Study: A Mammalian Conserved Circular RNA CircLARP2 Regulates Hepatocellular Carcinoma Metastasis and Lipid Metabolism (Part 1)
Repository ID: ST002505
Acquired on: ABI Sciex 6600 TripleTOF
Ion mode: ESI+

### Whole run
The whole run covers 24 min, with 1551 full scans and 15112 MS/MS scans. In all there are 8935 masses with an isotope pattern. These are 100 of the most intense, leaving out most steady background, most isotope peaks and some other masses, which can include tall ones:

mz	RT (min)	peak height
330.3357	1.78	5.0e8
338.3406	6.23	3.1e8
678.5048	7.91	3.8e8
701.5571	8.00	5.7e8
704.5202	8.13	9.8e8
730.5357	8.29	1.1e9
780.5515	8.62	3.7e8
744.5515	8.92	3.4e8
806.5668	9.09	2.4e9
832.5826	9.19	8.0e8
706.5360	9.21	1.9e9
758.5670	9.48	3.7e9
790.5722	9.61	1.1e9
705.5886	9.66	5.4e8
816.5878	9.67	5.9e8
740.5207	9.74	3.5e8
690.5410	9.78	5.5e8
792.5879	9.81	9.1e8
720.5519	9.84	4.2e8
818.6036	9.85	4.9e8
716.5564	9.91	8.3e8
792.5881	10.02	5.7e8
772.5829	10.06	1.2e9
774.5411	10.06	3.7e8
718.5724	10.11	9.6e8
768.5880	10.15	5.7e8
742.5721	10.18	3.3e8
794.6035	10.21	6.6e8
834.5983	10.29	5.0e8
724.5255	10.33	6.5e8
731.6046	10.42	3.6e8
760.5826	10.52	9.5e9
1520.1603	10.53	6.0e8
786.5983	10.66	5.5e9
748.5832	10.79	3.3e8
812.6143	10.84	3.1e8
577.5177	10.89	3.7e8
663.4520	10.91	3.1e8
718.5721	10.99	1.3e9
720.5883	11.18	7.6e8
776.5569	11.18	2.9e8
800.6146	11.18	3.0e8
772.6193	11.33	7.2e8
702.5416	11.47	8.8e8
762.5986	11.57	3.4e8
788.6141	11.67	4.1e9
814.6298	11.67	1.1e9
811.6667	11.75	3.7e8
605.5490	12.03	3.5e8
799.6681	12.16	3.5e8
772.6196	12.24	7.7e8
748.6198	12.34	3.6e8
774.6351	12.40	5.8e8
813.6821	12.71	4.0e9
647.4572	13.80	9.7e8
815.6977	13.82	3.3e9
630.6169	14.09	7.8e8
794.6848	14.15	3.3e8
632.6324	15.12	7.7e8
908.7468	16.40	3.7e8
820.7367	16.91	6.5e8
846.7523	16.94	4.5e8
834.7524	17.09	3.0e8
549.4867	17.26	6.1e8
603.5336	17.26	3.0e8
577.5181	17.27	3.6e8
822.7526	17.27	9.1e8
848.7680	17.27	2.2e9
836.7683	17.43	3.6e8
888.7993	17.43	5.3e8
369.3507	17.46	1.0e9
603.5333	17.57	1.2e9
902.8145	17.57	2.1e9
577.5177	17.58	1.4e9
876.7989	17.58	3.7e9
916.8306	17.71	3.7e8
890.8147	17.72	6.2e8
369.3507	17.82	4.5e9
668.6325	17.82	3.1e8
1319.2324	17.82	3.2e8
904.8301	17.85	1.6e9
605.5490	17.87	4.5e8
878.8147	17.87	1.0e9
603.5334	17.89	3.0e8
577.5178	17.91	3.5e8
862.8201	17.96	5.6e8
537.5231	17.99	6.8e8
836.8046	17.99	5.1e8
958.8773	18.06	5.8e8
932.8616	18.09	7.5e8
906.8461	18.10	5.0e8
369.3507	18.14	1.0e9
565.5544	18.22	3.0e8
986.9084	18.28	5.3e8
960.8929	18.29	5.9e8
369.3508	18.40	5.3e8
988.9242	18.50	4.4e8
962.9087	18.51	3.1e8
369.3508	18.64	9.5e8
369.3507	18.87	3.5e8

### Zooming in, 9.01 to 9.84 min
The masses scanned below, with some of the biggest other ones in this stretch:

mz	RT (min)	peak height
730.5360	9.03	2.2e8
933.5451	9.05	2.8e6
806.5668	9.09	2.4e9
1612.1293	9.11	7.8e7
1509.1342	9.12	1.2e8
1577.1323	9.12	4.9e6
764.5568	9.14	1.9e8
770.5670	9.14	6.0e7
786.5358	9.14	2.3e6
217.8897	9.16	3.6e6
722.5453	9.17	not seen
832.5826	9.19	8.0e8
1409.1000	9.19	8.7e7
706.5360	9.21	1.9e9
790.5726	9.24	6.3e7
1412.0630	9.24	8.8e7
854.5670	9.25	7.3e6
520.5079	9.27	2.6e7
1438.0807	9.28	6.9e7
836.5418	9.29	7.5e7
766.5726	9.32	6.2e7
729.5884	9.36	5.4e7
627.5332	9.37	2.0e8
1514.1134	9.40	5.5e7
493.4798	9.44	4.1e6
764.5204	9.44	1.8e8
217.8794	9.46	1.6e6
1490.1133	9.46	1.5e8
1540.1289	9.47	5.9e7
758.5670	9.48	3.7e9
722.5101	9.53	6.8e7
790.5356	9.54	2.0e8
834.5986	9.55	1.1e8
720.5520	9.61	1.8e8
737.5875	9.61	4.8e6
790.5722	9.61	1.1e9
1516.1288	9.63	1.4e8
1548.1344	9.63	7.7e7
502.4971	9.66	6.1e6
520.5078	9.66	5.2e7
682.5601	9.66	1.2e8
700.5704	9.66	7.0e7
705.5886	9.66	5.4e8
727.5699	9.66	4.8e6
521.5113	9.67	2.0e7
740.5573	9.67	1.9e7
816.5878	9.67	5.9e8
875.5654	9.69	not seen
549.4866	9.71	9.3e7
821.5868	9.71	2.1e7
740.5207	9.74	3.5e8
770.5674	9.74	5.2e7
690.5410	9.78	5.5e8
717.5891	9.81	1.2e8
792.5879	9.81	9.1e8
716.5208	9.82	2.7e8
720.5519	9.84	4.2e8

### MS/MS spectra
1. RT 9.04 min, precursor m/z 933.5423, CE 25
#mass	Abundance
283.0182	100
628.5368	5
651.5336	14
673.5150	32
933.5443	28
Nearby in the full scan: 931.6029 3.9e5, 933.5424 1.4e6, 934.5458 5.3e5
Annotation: Ion formula C49H83NaO13P+; adduct and structure open.

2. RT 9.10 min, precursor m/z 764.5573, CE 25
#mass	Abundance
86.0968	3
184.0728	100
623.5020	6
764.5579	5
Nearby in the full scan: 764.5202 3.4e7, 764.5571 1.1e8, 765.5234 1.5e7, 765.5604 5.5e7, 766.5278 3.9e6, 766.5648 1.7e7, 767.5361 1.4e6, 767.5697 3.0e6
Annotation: Lipid: PC O-36:6 (C44H78NO7P, [M+H]+). Sum composition; the individual chains are not resolved.
Annotated peaks:
- 764.5579 precursor
- 184.0728 C5H15NO4P+

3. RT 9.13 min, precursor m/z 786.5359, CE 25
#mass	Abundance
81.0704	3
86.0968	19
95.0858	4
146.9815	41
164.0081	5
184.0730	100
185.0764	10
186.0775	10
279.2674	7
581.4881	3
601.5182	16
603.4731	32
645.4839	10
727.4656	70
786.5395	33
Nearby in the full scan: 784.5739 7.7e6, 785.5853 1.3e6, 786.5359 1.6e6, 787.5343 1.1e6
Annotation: Comes out with scan 2, and together they fit one molecule, C44H78NO7P, as [M+H]+ there and [M+Na]+ here. The ion is then C44H78NNaO7P+.
Annotated peaks:
- 786.5395 precursor
- 727.4656 C41H69NaO7P+ (C3H9N lost)
- 603.4731 C32H69NaO6P+
- 164.0081 C2H8NNaO4P+
- 146.9815 C2H5NaO4P+
- 86.0968 C5H12N+

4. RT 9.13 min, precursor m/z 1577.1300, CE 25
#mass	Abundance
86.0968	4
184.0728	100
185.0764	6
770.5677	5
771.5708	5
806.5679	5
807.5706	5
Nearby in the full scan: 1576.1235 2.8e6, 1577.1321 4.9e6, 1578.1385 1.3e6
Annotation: Likely the lipid PC 36:5 (C44H78NO8P, [2M+NH4]+). Another ion of the same compound would help confirm this.

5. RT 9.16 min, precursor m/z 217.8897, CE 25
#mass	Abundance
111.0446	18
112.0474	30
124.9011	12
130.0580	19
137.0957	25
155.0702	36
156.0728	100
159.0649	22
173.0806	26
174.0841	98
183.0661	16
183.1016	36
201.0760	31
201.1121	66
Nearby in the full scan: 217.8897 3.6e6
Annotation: No formula scored well. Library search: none.

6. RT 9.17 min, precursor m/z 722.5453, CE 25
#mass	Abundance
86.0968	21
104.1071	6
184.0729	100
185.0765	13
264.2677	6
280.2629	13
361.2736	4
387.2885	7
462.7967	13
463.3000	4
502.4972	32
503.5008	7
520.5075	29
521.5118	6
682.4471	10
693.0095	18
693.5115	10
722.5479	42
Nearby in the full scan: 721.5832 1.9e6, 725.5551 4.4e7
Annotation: Likely the lipid PC O-34:4 (C42H78NO7P, [M+H-H2O]+).
Annotated peaks:
- 722.5479 precursor
- 693.5115 C40H72NO6P+•
- 520.5075 C34H66NO2+
- 502.4972 C34H64NO+
- 387.2885 C25H39O3+
- 280.2629 C18H34NO+
- 184.0729 C5H15NO4P+
- 104.1071 C5H14NO+
- 86.0968 C5H12N+

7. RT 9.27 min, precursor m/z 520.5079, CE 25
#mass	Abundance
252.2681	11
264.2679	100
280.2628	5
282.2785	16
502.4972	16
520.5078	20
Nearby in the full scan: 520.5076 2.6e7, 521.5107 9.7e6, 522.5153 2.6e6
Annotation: Ion formula C34H66NO2+; adduct and structure open. Likely class: Sphingolipids.
Annotated peaks:
- 520.5078 precursor
- 502.4972 C34H64NO+ (H2O lost)
- 282.2785 C18H36NO+
- 280.2628 C18H34NO+
- 264.2679 C18H34N+
- 252.2681 C17H34N+

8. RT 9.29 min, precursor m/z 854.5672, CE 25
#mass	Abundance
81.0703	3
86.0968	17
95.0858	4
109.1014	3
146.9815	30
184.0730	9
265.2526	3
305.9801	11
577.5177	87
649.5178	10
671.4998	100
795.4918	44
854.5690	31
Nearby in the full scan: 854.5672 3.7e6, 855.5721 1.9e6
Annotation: C48H82NNaO8P+; most likely C48H82NO8P as [M+Na]+. No structure assigned. Likely class: Glycerophospholipids. A better scan would help confirm this.
Annotated peaks:
- 854.5690 precursor
- 795.4918 C45H73NaO8P+ (C3H9N lost)
- 146.9815 C2H5NaO4P+
- 95.0858 C7H11+
- 86.0968 C5H12N+

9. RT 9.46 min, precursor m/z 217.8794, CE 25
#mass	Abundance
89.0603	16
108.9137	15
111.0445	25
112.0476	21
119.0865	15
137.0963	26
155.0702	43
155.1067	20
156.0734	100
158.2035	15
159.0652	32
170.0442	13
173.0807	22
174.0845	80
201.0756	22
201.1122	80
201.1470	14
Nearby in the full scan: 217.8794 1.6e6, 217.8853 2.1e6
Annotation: No formula scored well. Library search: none. The spectrum may be mixed.

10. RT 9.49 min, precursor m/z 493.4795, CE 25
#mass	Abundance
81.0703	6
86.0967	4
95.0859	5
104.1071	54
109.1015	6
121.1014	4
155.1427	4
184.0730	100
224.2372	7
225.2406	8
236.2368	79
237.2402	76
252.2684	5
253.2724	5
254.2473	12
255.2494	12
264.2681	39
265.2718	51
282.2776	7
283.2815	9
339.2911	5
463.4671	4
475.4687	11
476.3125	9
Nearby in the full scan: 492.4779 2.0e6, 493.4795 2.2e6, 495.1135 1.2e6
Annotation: By mass alone: 109.1015 C8H13+, 104.1071 C5H14NO+, 95.0859 C7H11+, 81.0703 C6H9+. Commonly read as 104.1071 (choline), though other structures fit. No formula scored well. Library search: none.

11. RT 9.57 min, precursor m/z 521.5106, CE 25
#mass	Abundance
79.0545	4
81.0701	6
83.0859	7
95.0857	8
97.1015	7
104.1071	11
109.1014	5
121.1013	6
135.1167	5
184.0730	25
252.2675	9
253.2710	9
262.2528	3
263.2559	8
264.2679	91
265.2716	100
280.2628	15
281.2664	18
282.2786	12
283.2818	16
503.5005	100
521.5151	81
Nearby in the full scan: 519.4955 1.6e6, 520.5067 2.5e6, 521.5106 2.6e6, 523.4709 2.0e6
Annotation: Ion formula C34H66NO2+; adduct and structure open. The selected precursor is its M+1 isotope peak.

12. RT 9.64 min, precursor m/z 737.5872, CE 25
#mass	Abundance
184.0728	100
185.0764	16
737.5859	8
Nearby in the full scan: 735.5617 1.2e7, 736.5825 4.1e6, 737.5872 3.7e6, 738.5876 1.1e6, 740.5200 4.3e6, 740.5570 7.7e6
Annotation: Tentatively the lipid PC O-32:0;O (C40H82NO8P, [M+H]+). The selected precursor is its M+1 isotope peak.

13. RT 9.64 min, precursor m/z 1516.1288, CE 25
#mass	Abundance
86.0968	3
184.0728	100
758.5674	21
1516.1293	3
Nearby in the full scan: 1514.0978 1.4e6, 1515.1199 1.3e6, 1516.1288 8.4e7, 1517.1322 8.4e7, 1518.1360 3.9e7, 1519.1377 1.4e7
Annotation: [2M+H]+ of PC 34:2, C42H80NO8P. Another ion of the same compound would help confirm this.
Annotated peaks:
- 1516.1293 precursor
- 184.0728 C5H15NO4P+

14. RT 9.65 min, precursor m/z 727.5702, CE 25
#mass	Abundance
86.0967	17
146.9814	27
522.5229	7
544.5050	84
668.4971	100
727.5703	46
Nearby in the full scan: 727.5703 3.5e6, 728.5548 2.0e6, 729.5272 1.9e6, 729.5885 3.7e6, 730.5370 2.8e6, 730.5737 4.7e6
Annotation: Ion formula C39H81N2NaO6P+; adduct and structure open.
Annotated peaks:
- 727.5703 precursor
- 544.5050 C34H67NNaO2+
- 146.9814 C2H5NaO4P+
- 86.0967 C5H12N+

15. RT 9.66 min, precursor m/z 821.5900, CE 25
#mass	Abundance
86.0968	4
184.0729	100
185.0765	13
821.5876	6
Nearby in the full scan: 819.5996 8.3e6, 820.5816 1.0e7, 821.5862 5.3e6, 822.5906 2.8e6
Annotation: Best ion formula, uncertain: C47H83NO8P+.

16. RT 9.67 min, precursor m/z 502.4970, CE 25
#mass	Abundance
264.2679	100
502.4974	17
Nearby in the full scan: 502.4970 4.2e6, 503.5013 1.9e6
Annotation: Best ion formula, uncertain: C34H64NO+.
Annotated peaks:
- 502.4974 precursor
- 264.2679 C18H34N+

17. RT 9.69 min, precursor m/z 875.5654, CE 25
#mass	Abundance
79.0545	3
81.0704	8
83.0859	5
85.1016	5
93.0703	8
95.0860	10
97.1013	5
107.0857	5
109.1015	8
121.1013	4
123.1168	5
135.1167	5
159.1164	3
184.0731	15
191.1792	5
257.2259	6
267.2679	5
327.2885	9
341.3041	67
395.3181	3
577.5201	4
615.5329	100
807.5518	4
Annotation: Ion formula C46H84O13P+; adduct and structure open.

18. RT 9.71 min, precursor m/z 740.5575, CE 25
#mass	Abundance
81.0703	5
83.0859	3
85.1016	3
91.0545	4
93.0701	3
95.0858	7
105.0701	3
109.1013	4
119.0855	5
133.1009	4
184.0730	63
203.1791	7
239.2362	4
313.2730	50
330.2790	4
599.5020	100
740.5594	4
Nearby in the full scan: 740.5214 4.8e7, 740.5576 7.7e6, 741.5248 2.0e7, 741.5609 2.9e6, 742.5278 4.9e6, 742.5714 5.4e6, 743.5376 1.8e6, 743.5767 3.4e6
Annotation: Best ion formula, uncertain: C42H79NO7P+. The spectrum may be mixed.
Annotated peaks:
- 740.5594 precursor
- 599.5020 C39H67O4+
- 330.2790 C22H36NO+
- 313.2730 C19H37O3+
- 203.1791 C15H23+
- 184.0730 C5H15NO4P+
- 133.1009 C10H13+
- 119.0855 C9H11+
- 95.0858 C7H11+
- 81.0703 C6H9+

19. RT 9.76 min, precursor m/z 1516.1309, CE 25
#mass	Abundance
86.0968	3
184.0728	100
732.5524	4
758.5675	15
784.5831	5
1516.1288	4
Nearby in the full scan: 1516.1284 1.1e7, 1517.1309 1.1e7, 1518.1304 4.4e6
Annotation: Tentatively the lipid PC 34:2 (C42H80NO8P, [2M+H]+). Another ion of the same compound would help confirm this.
Annotated peaks:
- 1516.1288 precursor
- 184.0728 C5H15NO4P+

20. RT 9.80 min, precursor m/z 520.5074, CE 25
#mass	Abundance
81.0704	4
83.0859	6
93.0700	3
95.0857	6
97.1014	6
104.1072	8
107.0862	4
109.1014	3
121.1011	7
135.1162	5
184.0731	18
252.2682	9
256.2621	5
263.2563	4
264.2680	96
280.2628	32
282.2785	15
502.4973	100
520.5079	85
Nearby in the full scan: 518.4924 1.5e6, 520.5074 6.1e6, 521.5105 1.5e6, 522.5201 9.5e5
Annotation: Lipid: Cer 18:1;O2/16:0 (C34H67NO3, [M+H-H2O]+).
Annotated peaks:
- 520.5079 precursor
- 502.4973 C34H64NO+ (H2O lost)
- 282.2785 C18H36NO+
- 280.2628 C18H34NO+
- 264.2680 C18H34N+
- 252.2682 C17H34N+
- 135.1162 C10H15+
- 121.1011 C9H13+
- 97.1014 C7H13+
- 95.0857 C7H11+
- 83.0859 C6H11+
- 81.0704 C6H9+

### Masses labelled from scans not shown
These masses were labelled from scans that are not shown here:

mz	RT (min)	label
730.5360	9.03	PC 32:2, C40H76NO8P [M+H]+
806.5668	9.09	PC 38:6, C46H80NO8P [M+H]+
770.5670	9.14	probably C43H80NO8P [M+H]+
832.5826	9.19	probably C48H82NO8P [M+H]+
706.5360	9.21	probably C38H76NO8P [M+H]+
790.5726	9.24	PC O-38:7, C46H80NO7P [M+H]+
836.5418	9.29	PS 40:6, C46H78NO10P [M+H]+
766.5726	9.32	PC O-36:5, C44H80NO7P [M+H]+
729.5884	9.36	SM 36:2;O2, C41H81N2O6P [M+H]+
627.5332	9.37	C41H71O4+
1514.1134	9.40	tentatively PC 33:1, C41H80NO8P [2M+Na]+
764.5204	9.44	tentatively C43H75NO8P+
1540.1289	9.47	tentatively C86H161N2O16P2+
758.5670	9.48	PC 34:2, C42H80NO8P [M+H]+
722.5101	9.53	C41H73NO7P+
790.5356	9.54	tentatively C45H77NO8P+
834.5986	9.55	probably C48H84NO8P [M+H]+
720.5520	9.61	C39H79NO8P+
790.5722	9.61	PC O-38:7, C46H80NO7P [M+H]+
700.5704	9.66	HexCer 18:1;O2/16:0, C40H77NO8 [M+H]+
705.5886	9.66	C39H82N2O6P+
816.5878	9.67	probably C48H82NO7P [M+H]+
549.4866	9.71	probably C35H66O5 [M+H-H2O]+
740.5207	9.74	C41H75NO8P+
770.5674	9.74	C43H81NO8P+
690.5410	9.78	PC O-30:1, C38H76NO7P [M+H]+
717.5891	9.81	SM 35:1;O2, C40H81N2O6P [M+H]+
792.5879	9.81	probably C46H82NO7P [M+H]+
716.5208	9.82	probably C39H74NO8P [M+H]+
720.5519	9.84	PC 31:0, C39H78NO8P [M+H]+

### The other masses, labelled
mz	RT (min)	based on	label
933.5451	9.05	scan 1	probably C49H83NaO13P+
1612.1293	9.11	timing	probably [2M+H]+ of the molecule that gives 806.5668 (PC 38:6)
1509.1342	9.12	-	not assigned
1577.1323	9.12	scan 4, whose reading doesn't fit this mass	not assigned
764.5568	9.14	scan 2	PC O-36:6, C44H78NO7P [M+H]+
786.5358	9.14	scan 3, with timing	probably [M+Na]+ of the molecule that gives 764.5568 (PC O-36:6)
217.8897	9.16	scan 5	not assigned
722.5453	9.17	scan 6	likely PC O-34:4, C42H78NO7P [M+H-H2O]+ (not in the survey scan, so doubtful)
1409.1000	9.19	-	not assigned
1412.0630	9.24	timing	probably [2M+H]+ of the molecule that gives 706.5360 (C38H76NO8P)
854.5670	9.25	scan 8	probably C48H82NO8P [M+Na]+
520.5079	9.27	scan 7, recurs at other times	C34H66NO2+ (perhaps background, or a peak's tail)
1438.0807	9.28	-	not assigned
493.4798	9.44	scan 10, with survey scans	probably an isotope peak of 492.4764
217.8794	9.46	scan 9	not assigned
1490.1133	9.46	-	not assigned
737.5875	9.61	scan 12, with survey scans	probably an isotope peak of 736.5843
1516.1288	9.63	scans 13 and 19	likely PC 34:2, C42H80NO8P [2M+H]+
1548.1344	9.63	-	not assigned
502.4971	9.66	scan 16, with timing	probably [M+H-2H2O]+ of the molecule that gives 520.5078 (Cer 18:1;O2/16:0)
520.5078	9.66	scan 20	Cer 18:1;O2/16:0, C34H67NO3 [M+H-H2O]+
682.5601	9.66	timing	probably [M+H-H2O]+ of the molecule that gives 700.5704 (HexCer 18:1;O2/16:0)
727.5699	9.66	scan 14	C39H81N2NaO6P+
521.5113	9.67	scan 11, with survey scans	probably an isotope peak of 520.5078
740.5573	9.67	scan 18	tentatively C42H79NO7P+ (the spectrum may be mixed)
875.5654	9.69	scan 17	probably C46H84O13P+ (not in the survey scan, so doubtful)
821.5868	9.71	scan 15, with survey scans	probably an isotope peak of 820.5822

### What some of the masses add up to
- At 9.09 min, 2 masses probably come from one molecule, PC 38:6 (C46H80NO8P): 806.5668 [M+H]+ and 1612.1293 [2M+H]+.
- At 9.14 min, 2 masses probably come from one molecule, PC O-36:6 (C44H78NO7P): 764.5568 [M+H]+ and 786.5358 [M+Na]+.
- At 9.21 min, 2 masses probably come from one molecule, C38H76NO8P: 706.5360 [M+H]+ and 1412.0630 [2M+H]+.
- At 9.66 min, 2 masses probably come from one molecule, HexCer 18:1;O2/16:0 (C40H77NO8): 700.5704 [M+H]+ and 682.5601 [M+H-H2O]+.
- At 9.66 min, 2 masses probably come from one molecule, Cer 18:1;O2/16:0 (C34H67NO3): 520.5078 [M+H-H2O]+ and 502.4971 [M+H-2H2O]+.